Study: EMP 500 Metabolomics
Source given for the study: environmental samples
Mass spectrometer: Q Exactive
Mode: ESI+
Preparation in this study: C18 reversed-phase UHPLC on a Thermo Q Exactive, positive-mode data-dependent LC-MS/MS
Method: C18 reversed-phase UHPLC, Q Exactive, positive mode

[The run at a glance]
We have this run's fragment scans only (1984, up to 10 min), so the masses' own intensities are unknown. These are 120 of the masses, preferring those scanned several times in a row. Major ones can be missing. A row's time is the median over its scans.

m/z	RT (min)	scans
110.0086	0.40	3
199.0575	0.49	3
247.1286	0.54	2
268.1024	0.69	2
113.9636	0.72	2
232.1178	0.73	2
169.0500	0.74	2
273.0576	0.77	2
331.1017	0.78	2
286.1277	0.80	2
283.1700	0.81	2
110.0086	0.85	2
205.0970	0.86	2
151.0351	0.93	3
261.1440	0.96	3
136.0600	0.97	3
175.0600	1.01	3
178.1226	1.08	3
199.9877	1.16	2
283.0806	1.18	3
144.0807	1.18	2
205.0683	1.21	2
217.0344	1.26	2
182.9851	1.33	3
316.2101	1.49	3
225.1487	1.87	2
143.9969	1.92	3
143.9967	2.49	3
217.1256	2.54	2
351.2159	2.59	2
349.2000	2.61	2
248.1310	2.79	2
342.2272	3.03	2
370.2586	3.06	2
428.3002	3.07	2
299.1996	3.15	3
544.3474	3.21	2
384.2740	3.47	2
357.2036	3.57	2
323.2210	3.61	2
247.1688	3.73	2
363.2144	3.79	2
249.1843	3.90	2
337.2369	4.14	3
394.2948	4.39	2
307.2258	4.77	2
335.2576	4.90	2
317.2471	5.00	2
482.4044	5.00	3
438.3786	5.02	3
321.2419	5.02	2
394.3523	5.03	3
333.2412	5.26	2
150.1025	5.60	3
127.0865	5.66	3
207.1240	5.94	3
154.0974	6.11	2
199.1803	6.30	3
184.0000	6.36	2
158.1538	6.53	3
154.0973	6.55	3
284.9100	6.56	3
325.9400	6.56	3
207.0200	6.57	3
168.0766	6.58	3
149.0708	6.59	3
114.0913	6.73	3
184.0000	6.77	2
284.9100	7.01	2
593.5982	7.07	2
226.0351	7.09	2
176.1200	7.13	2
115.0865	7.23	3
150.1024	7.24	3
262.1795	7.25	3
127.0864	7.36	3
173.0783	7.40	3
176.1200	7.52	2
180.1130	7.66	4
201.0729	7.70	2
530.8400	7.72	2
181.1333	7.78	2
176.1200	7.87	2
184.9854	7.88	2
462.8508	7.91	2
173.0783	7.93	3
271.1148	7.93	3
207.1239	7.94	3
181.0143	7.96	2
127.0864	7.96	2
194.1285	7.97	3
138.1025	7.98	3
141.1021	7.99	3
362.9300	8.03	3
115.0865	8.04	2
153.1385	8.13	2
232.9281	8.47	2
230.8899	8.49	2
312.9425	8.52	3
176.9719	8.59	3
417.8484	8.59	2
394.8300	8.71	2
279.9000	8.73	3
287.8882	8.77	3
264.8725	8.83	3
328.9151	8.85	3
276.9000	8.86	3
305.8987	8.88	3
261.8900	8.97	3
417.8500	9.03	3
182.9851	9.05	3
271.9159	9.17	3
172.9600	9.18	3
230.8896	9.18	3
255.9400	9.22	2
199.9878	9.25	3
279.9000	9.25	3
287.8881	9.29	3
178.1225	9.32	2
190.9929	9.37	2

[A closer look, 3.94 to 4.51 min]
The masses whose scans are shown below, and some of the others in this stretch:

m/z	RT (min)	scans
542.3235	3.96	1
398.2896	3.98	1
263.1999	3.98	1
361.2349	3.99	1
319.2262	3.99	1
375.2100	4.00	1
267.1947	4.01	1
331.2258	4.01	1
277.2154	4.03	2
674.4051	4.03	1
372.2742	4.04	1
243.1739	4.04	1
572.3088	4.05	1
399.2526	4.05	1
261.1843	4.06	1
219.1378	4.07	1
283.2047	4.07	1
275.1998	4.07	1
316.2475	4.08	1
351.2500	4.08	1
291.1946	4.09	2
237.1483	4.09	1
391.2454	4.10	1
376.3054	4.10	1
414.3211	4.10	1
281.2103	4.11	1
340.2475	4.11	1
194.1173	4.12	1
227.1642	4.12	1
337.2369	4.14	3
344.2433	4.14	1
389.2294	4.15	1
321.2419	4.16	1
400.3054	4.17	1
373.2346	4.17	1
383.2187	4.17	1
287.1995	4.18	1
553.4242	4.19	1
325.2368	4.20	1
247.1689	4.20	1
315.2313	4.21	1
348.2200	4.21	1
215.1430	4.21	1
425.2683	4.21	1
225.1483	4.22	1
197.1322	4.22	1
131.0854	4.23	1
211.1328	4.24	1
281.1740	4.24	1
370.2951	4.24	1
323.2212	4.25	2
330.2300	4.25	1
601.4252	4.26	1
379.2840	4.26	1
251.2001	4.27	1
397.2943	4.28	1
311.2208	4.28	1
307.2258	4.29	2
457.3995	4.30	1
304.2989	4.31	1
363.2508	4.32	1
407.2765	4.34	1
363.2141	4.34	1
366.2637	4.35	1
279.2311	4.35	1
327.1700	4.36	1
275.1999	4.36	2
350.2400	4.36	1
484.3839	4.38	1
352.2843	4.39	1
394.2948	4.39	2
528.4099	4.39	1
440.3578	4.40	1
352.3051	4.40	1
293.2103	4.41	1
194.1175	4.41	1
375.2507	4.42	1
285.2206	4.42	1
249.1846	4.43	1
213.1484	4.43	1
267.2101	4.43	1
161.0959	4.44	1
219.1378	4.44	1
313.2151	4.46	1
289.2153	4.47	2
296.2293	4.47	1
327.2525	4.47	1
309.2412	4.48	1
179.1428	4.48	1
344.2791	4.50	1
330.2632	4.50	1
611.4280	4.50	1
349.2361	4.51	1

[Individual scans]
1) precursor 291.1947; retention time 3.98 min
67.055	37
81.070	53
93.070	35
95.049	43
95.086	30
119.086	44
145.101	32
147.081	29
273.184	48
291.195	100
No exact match. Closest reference: FA 18:2;O3 ([M+H-2H2O]+ 293.2111), shifted by -2.0157 (-H2). That gives C18H27O3+. The formula is firmer than the structure.
Peak formulas, by exact mass:
67.055 C5H7+
81.070 C6H9+
93.070 C7H9+
95.049 C6H7O+
95.086 C7H11+
119.086 C9H11+
145.101 C11H13+
147.081 C10H11O+
273.184 C18H25O2+
291.195 C18H27O3+ precursor

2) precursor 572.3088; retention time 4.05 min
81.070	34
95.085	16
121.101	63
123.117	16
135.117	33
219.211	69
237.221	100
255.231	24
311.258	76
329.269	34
Probably SQMG 16:1, C25H46O11S, as [M+NH4]+. (p = 0.78).
Peak formulas, by exact mass:
81.070 C6H9+
95.085 C7H11+
121.101 C9H13+
123.117 C9H15+
135.117 C10H15+
219.211 C16H27+
237.221 C16H29O+
255.231 C16H31O2+
311.258 C19H35O3+
329.269 C19H37O4+

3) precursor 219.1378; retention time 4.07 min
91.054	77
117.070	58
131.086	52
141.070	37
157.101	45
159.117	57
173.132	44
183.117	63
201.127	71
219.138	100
Composition C14H19O2+; not identified further. (p = 1.00).
Peak formulas, by exact mass:
91.054 C7H7+
117.070 C9H9+
131.086 C10H11+
141.070 C11H9+
157.101 C12H13+
159.117 C12H15+
173.132 C13H17+
183.117 C14H15+
201.127 C14H17O+
219.138 C14H19O2+ precursor

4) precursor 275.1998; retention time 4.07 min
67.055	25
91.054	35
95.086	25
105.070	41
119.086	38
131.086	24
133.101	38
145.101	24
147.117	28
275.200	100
Composition C18H27O2+; not identified further. (p = 1.00).
Peak formulas, by exact mass:
67.055 C5H7+
91.054 C7H7+
95.086 C7H11+
105.070 C8H9+
119.086 C9H11+
131.086 C10H11+
133.101 C10H13+
145.101 C11H13+
147.117 C11H15+
275.200 C18H27O2+ precursor

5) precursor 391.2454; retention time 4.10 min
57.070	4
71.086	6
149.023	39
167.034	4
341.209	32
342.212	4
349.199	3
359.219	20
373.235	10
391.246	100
C21H36NaO5+; most likely C21H36O5 as [M+Na]+. No structure assigned. (p = 0.83).
Peak formulas, by exact mass:
57.070 C4H9+
71.086 C5H11+
149.023 C8H5O3+
167.034 C8H7O4+
349.199 C18H30NaO5+
359.219 C20H32NaO4+
373.235 C21H34NaO4+
391.246 C21H36NaO5+ precursor

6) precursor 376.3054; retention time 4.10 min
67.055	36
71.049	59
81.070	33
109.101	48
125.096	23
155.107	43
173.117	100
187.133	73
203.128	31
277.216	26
C20H42NO5+; most likely C20H38O5 as [M+NH4]+. No structure assigned. (p = 0.89). Class: Fatty Acyls.
Peak formulas, by exact mass:
67.055 C5H7+
71.049 C4H7O+
81.070 C6H9+
109.101 C8H13+
125.096 C8H13O+
155.107 C9H15O2+
173.117 C9H17O3+
187.133 C10H19O3+
203.128 C10H19O4+
277.216 C18H29O2+

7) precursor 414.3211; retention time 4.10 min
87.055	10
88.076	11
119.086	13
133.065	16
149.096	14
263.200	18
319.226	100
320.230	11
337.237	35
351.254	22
Best ion formula, uncertain: C23H44NO5+. (p = 0.63).
Peak formulas, by exact mass:
119.086 C9H11+
133.065 C9H9O+
149.096 C10H13O+
319.226 C20H31O3+
337.237 C20H33O4+
351.254 C21H35O4+

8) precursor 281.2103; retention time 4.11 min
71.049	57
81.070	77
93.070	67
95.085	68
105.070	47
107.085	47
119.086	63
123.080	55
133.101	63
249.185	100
A weak lead: FA 16:3;O methyl ester, C17H28O3, [M+H]+. (p = 0.67).
Peak formulas, by exact mass:
71.049 C4H7O+
81.070 C6H9+
93.070 C7H9+
95.085 C7H11+
105.070 C8H9+
107.085 C8H11+
119.086 C9H11+
123.080 C8H11O+
133.101 C10H13+
249.185 C16H25O2+

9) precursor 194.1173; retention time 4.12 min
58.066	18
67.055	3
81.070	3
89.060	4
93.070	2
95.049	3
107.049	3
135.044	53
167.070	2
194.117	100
Composition C11H16NO2+; not identified further. (p = 1.00).
Peak formulas, by exact mass:
58.066 C3H8N+
67.055 C5H7+
81.070 C6H9+
93.070 C7H9+
95.049 C6H7O+
107.049 C7H7O+
135.044 C8H7O2+
194.117 C11H16NO2+ precursor

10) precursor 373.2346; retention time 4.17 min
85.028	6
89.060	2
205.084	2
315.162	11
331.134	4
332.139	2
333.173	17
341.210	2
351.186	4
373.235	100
Best ion formula, uncertain: C23H33O4+. A better scan would help confirm this.

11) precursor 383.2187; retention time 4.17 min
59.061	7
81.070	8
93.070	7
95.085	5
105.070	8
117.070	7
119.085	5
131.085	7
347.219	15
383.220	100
C22H32NaO4+; most likely C22H32O4 as [M+Na]+. No structure assigned. (p = 1.00).
Peak formulas, by exact mass:
81.070 C6H9+
93.070 C7H9+
95.085 C7H11+
105.070 C8H9+
117.070 C9H9+
119.085 C9H11+
131.085 C10H11+
383.220 C22H32NaO4+ precursor
Chance of each structure for C22H32O4 [M+Na]+:
Iloprost, CC#CCC(C)C(O)C=CC1C(O)CC2CC(=CCCCC(=O)O)CC21: 0.46
other: 0.54

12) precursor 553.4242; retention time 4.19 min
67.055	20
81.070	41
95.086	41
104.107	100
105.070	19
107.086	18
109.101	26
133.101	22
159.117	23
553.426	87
Composition C36H57O4+; not identified further. (p = 0.93).
Peak formulas, by exact mass:
67.055 C5H7+
81.070 C6H9+
95.086 C7H11+
105.070 C8H9+
107.086 C8H11+
109.101 C8H13+
133.101 C10H13+
159.117 C12H15+
553.426 C36H57O4+ precursor

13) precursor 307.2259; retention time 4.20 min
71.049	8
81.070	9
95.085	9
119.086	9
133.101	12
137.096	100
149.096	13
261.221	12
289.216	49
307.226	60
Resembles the [M+H-2H2O]+ spectrum of FA 18:2;O3 (m/z 293.2111); the precursor differs by +CH2. Ion formula C19H31O3+. Treat the relationship as a lead only.
Peak formulas, by exact mass:
81.070 C6H9+
95.085 C7H11+
119.086 C9H11+
133.101 C10H13+
137.096 C9H13O+
149.096 C10H13O+
261.221 C18H29O+
289.216 C19H29O2+
307.226 C19H31O3+ precursor

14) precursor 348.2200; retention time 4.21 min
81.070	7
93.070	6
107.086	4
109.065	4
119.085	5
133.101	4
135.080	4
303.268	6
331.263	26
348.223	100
Fragments with one fitting formula: 133.101 C10H13+, 119.085 C9H11+, 109.065 C7H9O+, 107.086 C8H11+, 93.070 C7H9+, 81.070 C6H9+. No formula scored well. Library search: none.

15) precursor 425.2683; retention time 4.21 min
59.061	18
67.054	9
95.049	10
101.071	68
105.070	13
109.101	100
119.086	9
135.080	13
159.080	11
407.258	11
C27H37O4+; most likely C27H36O4 as [M+H]+. No structure assigned. (p = 0.84). Class: Prenol lipids.
Peak formulas, by exact mass:
67.054 C5H7+
95.049 C6H7O+
105.070 C8H9+
109.101 C8H13+
119.086 C9H11+
135.080 C9H11O+
159.080 C11H11O+
407.258 C27H35O3+

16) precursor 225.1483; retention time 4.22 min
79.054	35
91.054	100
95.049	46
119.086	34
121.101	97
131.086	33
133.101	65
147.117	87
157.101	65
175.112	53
C13H21O3+; most likely C13H20O3 as [M+H]+. No structure assigned. (p = 0.77).
Peak formulas, by exact mass:
79.054 C6H7+
91.054 C7H7+
95.049 C6H7O+
119.086 C9H11+
121.101 C9H13+
131.086 C10H11+
133.101 C10H13+
147.117 C11H15+
157.101 C12H13+
175.112 C12H15O+

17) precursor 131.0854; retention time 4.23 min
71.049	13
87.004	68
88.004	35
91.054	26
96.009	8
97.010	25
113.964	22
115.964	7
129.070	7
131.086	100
Composition C10H11+; not identified further. Much of the strong signal is not assigned to this ion.

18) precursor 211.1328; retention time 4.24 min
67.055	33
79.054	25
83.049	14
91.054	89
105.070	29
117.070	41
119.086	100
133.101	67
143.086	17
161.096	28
C12H19O3+; most likely C12H18O3 as [M+H]+. No structure assigned. (p = 0.75).
Peak formulas, by exact mass:
67.055 C5H7+
79.054 C6H7+
83.049 C5H7O+
91.054 C7H7+
105.070 C8H9+
117.070 C9H9+
119.086 C9H11+
133.101 C10H13+
143.086 C11H11+
161.096 C11H13O+

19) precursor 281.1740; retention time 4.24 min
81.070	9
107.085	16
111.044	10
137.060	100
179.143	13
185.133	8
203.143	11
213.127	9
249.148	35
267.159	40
C16H25O4+; most likely C16H24O4 as [M+H]+. No structure assigned. (p = 0.85).
Peak formulas, by exact mass:
81.070 C6H9+
107.085 C8H11+
111.044 C6H7O2+
137.060 C8H9O2+
179.143 C12H19O+
185.133 C14H17+
203.143 C14H19O+
213.127 C15H17O+
249.148 C15H21O3+
267.159 C15H23O4+

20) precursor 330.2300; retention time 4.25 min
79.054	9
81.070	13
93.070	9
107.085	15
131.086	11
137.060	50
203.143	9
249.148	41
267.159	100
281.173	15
Fragments with one fitting formula: 107.085 C8H11+, 93.070 C7H9+, 81.070 C6H9+, 79.054 C6H7+. No formula scored well. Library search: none.

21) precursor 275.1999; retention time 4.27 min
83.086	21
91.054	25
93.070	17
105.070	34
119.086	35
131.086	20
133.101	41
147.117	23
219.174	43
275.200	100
Composition C18H27O2+; not identified further. (p = 1.00). Class: Fatty Acyls.
Peak formulas, by exact mass:
83.086 C6H11+
91.054 C7H7+
93.070 C7H9+
105.070 C8H9+
119.086 C9H11+
131.086 C10H11+
133.101 C10H13+
147.117 C11H15+
219.174 C15H23O+
275.200 C18H27O2+ precursor

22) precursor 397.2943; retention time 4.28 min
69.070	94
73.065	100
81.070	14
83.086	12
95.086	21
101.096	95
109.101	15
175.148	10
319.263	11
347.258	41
C23H41O5+; most likely C23H40O5 as [M+H]+. No structure assigned. (p = 0.85).
Peak formulas, by exact mass:
69.070 C5H9+
73.065 C4H9O+
81.070 C6H9+
83.086 C6H11+
95.086 C7H11+
101.096 C6H13O+
109.101 C8H13+
175.148 C13H19+
319.263 C21H35O2+
347.258 C22H35O3+

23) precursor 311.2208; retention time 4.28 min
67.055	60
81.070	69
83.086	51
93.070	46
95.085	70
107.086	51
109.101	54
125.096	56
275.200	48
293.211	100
Composition C18H31O4+; not identified further. (p = 1.00).
Peak formulas, by exact mass:
67.055 C5H7+
81.070 C6H9+
83.086 C6H11+
93.070 C7H9+
95.085 C7H11+
107.086 C8H11+
109.101 C8H13+
125.096 C8H13O+
275.200 C18H27O2+
293.211 C18H29O3+

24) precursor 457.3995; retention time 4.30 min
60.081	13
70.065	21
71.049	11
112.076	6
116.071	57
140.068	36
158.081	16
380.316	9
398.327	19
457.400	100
Losses from the precursor: C3H9N to 398.327. Fragments with one fitting formula: 158.081 C7H12NO3+, 116.071 C5H10NO2+, 112.076 C6H10NO+, 71.049 C4H7O+, 70.065 C4H8N+, 60.081 C3H10N+. Possible markers: 70.065 (proline immonium). No formula scored well. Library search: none.

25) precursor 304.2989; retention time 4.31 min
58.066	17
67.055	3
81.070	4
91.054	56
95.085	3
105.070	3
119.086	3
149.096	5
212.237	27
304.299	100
Tentatively Benzododecinium, CCCCCCCCCCCC[N+](C)(C)Cc1ccccc1 or a related isomer (C21H38N, [M]+). (p = 0.65). Class: Benzene and substituted derivatives.
Peak formulas, by exact mass:
58.066 C3H8N+
67.055 C5H7+
81.070 C6H9+
91.054 C7H7+
95.085 C7H11+
105.070 C8H9+
119.086 C9H11+
212.237 C14H30N+
304.299 C21H38N+ precursor

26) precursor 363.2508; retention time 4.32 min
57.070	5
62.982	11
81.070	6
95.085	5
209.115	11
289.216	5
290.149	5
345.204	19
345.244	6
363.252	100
Best ion formula, uncertain: C22H35O4+. A better scan would help confirm this. (p = 0.86).
Peak formulas, by exact mass:
57.070 C4H9+
81.070 C6H9+
95.085 C7H11+
289.216 C19H29O2+
345.244 C22H33O3+
363.252 C22H35O4+ precursor

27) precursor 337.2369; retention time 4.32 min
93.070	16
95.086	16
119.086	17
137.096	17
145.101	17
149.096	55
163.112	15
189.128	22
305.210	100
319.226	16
Composition C20H33O4+; not identified further. (p = 1.00).
Peak formulas, by exact mass:
93.070 C7H9+
95.086 C7H11+
119.086 C9H11+
137.096 C9H13O+
145.101 C11H13+
149.096 C10H13O+
163.112 C11H15O+
189.128 C13H17O+
305.210 C19H29O3+
319.226 C20H31O3+

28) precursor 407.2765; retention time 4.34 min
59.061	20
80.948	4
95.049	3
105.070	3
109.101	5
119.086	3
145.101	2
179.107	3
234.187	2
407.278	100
Fragments with one fitting formula: 145.101 C11H13+, 119.086 C9H11+, 109.101 C8H13+, 105.070 C8H9+, 95.049 C6H7O+, 59.061 C2H7N2+. No formula scored well. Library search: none.

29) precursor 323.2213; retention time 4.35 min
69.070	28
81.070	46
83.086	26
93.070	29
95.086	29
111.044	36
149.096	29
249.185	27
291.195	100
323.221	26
C19H31O4+; most likely C19H30O4 as [M+H]+. No structure assigned. (p = 0.77).
Peak formulas, by exact mass:
69.070 C5H9+
81.070 C6H9+
83.086 C6H11+
93.070 C7H9+
95.086 C7H11+
111.044 C6H7O2+
149.096 C10H13O+
249.185 C16H25O2+
291.195 C18H27O3+
323.221 C19H31O4+ precursor

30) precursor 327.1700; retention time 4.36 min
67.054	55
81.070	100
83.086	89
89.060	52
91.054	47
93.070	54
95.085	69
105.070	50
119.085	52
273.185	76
Best ion formula, uncertain: C19H23N2O3+. This spectrum alone may not be enough to confirm it. (p = 0.55).
Peak formulas, by exact mass:
67.054 C5H7+
81.070 C6H9+
83.086 C6H11+
91.054 C7H7+
93.070 C7H9+
95.085 C7H11+
105.070 C8H9+
119.085 C9H11+

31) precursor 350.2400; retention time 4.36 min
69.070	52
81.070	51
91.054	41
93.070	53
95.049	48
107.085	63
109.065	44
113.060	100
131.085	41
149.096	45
Best ion formula, uncertain: C21H33O4+. What was isolated is the M+1 isotope of that ion. (p = 0.87)

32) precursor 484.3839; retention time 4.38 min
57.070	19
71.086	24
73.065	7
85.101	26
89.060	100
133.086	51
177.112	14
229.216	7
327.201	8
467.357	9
Tentatively CCCCCCCCCCOCCOCCOCCOCCOCCOCCOCCO or a related isomer (C24H50O8, [M+NH4]+). (p = 0.68). Class: Organooxygen compounds.
Peak formulas, by exact mass:
57.070 C4H9+
71.086 C5H11+
73.065 C4H9O+
85.101 C6H13+
89.060 C4H9O2+
133.086 C6H13O3+
177.112 C8H17O4+
229.216 C14H29O2+
327.201 C14H31O8+
467.357 C24H51O8+

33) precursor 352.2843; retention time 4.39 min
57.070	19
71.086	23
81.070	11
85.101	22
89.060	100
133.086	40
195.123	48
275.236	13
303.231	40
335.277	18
Best ion formula, uncertain: C21H38NO3+. (p = 0.88).
Peak formulas, by exact mass:
57.070 C4H9+
71.086 C5H11+
81.070 C6H9+
85.101 C6H13+
275.236 C19H31O+
303.231 C20H31O2+

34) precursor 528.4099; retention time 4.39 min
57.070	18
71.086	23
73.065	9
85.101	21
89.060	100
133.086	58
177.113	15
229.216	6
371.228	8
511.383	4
[M+NH4]+ of C26H54O9; probably CCCCCCCCCCOCCOCCOCCOCCOCCOCCOCCOCCO or a near isomer. (p = 0.71). Class: Organooxygen compounds.
Peak formulas, by exact mass:
57.070 C4H9+
71.086 C5H11+
73.065 C4H9O+
85.101 C6H13+
89.060 C4H9O2+
133.086 C6H13O3+
177.113 C8H17O4+
229.216 C14H29O2+
371.228 C16H35O9+

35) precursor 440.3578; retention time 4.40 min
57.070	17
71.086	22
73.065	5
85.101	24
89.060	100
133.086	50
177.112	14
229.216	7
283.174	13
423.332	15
Tentatively CCCCCCCCCCOCCOCCOCCOCCOCCOCCO or a related isomer (C22H46O7, [M+NH4]+). (p = 0.64). Class: Organooxygen compounds.
Peak formulas, by exact mass:
57.070 C4H9+
71.086 C5H11+
73.065 C4H9O+
85.101 C6H13+
89.060 C4H9O2+
133.086 C6H13O3+
177.112 C8H17O4+
229.216 C14H29O2+
283.174 C12H27O7+
423.332 C22H47O7+

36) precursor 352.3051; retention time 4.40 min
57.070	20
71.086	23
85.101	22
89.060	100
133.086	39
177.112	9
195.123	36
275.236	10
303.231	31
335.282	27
Tentatively 2-[2-[2-(2-decoxyethoxy)ethoxy]ethoxy]ethanol, CCCCCCCCCCOCCOCCOCCOCCO or a related isomer (C18H38O5, [M+NH4]+). (p = 0.51). Class: Organooxygen compounds.
Peak formulas, by exact mass:
57.070 C4H9+
71.086 C5H11+
85.101 C6H13+
195.123 C8H19O5+
Chance of each structure for C18H38O5 [M+NH4]+:
2-[2-[2-(2-decoxyethoxy)ethoxy]ethoxy]ethanol, CCCCCCCCCCOCCOCCOCCOCCO: 0.35
other: 0.65

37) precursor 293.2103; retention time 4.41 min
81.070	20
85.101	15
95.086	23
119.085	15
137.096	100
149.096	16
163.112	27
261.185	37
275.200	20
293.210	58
Composition C18H29O3+; not identified further. (p = 1.00).
Peak formulas, by exact mass:
81.070 C6H9+
85.101 C6H13+
95.086 C7H11+
119.085 C9H11+
137.096 C9H13O+
149.096 C10H13O+
163.112 C11H15O+
261.185 C17H25O2+
275.200 C18H27O2+
293.210 C18H29O3+ precursor

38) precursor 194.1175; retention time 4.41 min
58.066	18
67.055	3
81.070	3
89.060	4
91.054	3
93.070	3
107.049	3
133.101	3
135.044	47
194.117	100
Composition C11H16NO2+; not identified further. (p = 1.00).
Peak formulas, by exact mass:
58.066 C3H8N+
67.055 C5H7+
81.070 C6H9+
91.054 C7H7+
93.070 C7H9+
107.049 C7H7O+
133.101 C10H13+
135.044 C8H7O2+
194.117 C11H16NO2+ precursor

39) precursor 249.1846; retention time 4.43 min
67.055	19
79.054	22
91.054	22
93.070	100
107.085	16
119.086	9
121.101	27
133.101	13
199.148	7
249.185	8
Composition C16H25O2+; not identified further. (p = 1.00).
Peak formulas, by exact mass:
67.055 C5H7+
79.054 C6H7+
91.054 C7H7+
93.070 C7H9+
107.085 C8H11+
119.086 C9H11+
121.101 C9H13+
133.101 C10H13+
199.148 C15H19+
249.185 C16H25O2+ precursor

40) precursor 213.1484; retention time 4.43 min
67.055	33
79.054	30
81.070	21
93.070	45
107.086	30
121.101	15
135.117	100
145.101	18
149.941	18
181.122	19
C12H21O3+; most likely C12H20O3 as [M+H]+. No structure assigned. (p = 0.79).
Peak formulas, by exact mass:
67.055 C5H7+
79.054 C6H7+
81.070 C6H9+
93.070 C7H9+
107.086 C8H11+
121.101 C9H13+
135.117 C10H15+
145.101 C11H13+
181.122 C11H17O2+

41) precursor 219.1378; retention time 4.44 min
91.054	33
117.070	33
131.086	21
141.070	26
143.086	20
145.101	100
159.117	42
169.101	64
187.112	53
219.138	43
Composition C14H19O2+; not identified further. (p = 1.00).
Peak formulas, by exact mass:
91.054 C7H7+
117.070 C9H9+
131.086 C10H11+
141.070 C11H9+
143.086 C11H11+
145.101 C11H13+
159.117 C12H15+
169.101 C13H13+
187.112 C13H15O+
219.138 C14H19O2+ precursor

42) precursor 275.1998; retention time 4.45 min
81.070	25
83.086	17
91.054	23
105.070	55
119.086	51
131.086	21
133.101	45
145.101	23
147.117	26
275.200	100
Composition C18H27O2+; not identified further. (p = 1.00). Class: Fatty Acyls.
Peak formulas, by exact mass:
81.070 C6H9+
83.086 C6H11+
91.054 C7H7+
105.070 C8H9+
119.086 C9H11+
131.086 C10H11+
133.101 C10H13+
145.101 C11H13+
147.117 C11H15+
275.200 C18H27O2+ precursor

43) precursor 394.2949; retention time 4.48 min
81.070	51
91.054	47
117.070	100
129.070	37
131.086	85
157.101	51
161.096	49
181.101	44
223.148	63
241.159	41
Best ion formula, uncertain: C23H40NO4+. (p = 0.59).
Peak formulas, by exact mass:
81.070 C6H9+
91.054 C7H7+
117.070 C9H9+
129.070 C10H9+
131.086 C10H11+
157.101 C12H13+
161.096 C11H13O+
181.101 C14H13+

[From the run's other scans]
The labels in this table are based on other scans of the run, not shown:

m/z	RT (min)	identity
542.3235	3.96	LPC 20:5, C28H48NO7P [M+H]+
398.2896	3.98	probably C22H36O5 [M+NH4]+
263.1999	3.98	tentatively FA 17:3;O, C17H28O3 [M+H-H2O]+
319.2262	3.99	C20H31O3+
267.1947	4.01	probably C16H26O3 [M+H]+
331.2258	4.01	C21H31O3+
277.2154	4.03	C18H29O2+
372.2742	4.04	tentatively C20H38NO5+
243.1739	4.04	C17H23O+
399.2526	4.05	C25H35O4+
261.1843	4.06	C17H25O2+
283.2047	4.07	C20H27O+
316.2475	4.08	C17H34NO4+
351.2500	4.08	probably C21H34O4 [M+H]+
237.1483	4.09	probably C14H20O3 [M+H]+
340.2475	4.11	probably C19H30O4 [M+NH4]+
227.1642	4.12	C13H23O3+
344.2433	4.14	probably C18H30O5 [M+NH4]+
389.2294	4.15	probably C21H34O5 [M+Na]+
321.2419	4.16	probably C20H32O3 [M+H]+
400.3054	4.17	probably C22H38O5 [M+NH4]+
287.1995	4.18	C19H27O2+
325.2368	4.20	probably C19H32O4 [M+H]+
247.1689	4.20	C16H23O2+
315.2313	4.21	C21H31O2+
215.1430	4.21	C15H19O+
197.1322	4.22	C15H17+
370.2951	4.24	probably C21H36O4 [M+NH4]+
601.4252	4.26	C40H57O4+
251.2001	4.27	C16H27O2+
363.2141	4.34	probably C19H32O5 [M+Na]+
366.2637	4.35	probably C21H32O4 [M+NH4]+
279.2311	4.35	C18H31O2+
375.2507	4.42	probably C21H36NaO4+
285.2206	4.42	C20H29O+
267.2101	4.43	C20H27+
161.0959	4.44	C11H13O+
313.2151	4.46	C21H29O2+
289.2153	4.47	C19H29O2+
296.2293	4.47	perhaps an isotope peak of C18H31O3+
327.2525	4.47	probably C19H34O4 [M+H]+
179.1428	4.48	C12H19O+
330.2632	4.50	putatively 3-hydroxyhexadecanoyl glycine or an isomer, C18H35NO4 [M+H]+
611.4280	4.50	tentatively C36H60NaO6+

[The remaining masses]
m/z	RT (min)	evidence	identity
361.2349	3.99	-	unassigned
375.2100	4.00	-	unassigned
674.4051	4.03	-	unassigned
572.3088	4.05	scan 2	likely SQMG 16:1, C25H46O11S [M+NH4]+
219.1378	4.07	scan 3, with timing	probably [M+H-H2O]+ of the molecule that gives 237.1483 (C14H20O3)
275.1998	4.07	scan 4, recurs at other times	C18H27O2+ (perhaps background, or a peak's tail)
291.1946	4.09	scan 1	C18H27O3+
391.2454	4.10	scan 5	probably C21H36O5 [M+Na]+
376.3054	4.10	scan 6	probably C20H38O5 [M+NH4]+
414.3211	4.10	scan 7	tentatively C23H44NO5+
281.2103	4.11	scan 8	tentatively FA 16:3;O methyl ester, C17H28O3 [M+H]+
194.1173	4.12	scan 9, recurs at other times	C11H16NO2+ (perhaps background, or a peak's tail)
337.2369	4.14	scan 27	C20H33O4+
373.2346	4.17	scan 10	tentatively C23H33O4+
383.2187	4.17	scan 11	probably C22H32O4 [M+Na]+
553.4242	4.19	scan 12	C36H57O4+
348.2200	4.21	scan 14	unassigned
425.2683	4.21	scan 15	probably C27H36O4 [M+H]+
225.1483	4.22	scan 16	probably C13H20O3 [M+H]+
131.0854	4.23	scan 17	probably C10H11+ (the spectrum may be mixed)
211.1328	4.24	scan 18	probably C12H18O3 [M+H]+
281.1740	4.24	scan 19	probably C16H24O4 [M+H]+
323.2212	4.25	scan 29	probably C19H30O4 [M+H]+
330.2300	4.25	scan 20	unassigned
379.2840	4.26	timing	probably [M+H-H2O]+ of the molecule that gives 397.2943 (C23H40O5)
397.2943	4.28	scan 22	probably C23H40O5 [M+H]+
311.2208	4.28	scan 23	C18H31O4+
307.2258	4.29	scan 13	C19H31O3+
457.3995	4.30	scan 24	unassigned
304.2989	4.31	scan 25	tentatively Benzododecinium or an isomer, C21H38N [M]+, usually a lab contaminant
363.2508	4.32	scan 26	tentatively C22H35O4+
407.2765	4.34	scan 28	unassigned
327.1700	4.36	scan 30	tentatively C19H23N2O3+
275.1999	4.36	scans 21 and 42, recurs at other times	C18H27O2+ (perhaps background, or a peak's tail)
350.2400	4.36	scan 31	perhaps an isotope peak of C21H33O4+
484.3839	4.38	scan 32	tentatively CCCCCCCCCCOCCOCCOCCOCCOCCOCCOCCO or an isomer, C24H50O8 [M+NH4]+, usually a lab contaminant
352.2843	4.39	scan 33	tentatively C21H38NO3+
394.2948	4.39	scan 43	tentatively C23H40NO4+
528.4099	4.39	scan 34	likely CCCCCCCCCCOCCOCCOCCOCCOCCOCCOCCOCCO or an isomer, C26H54O9 [M+NH4]+, usually a lab contaminant
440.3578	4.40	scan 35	tentatively CCCCCCCCCCOCCOCCOCCOCCOCCOCCO or an isomer, C22H46O7 [M+NH4]+, usually a lab contaminant
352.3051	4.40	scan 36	tentatively 2-[2-[2-(2-decoxyethoxy)ethoxy]ethoxy]ethanol or an isomer, C18H38O5 [M+NH4]+, usually a lab contaminant
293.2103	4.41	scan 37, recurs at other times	C18H29O3+ (perhaps background, or a peak's tail)
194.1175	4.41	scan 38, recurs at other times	C11H16NO2+ (perhaps background, or a peak's tail)
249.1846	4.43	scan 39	C16H25O2+
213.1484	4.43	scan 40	probably C12H20O3 [M+H]+
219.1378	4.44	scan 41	C14H19O2+
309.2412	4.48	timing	probably [M+H-H2O]+ of the molecule that gives 327.2525 (C19H34O4)
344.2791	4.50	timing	probably [M+NH4]+ of the molecule that gives 327.2525 (C19H34O4)
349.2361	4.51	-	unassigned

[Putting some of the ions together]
- At 4.09 min, 2 masses probably come from one molecule, C14H20O3: 237.1483 [M+H]+ and 219.1378 [M+H-H2O]+.
- At 4.28 min, 2 masses probably come from one molecule, C23H40O5: 397.2943 [M+H]+ and 379.2840 [M+H-H2O]+.
- At 4.47 min, 3 masses probably come from one molecule, C19H34O4: 327.2525 [M+H]+, 344.2791 [M+NH4]+ and 309.2412 [M+H-H2O]+.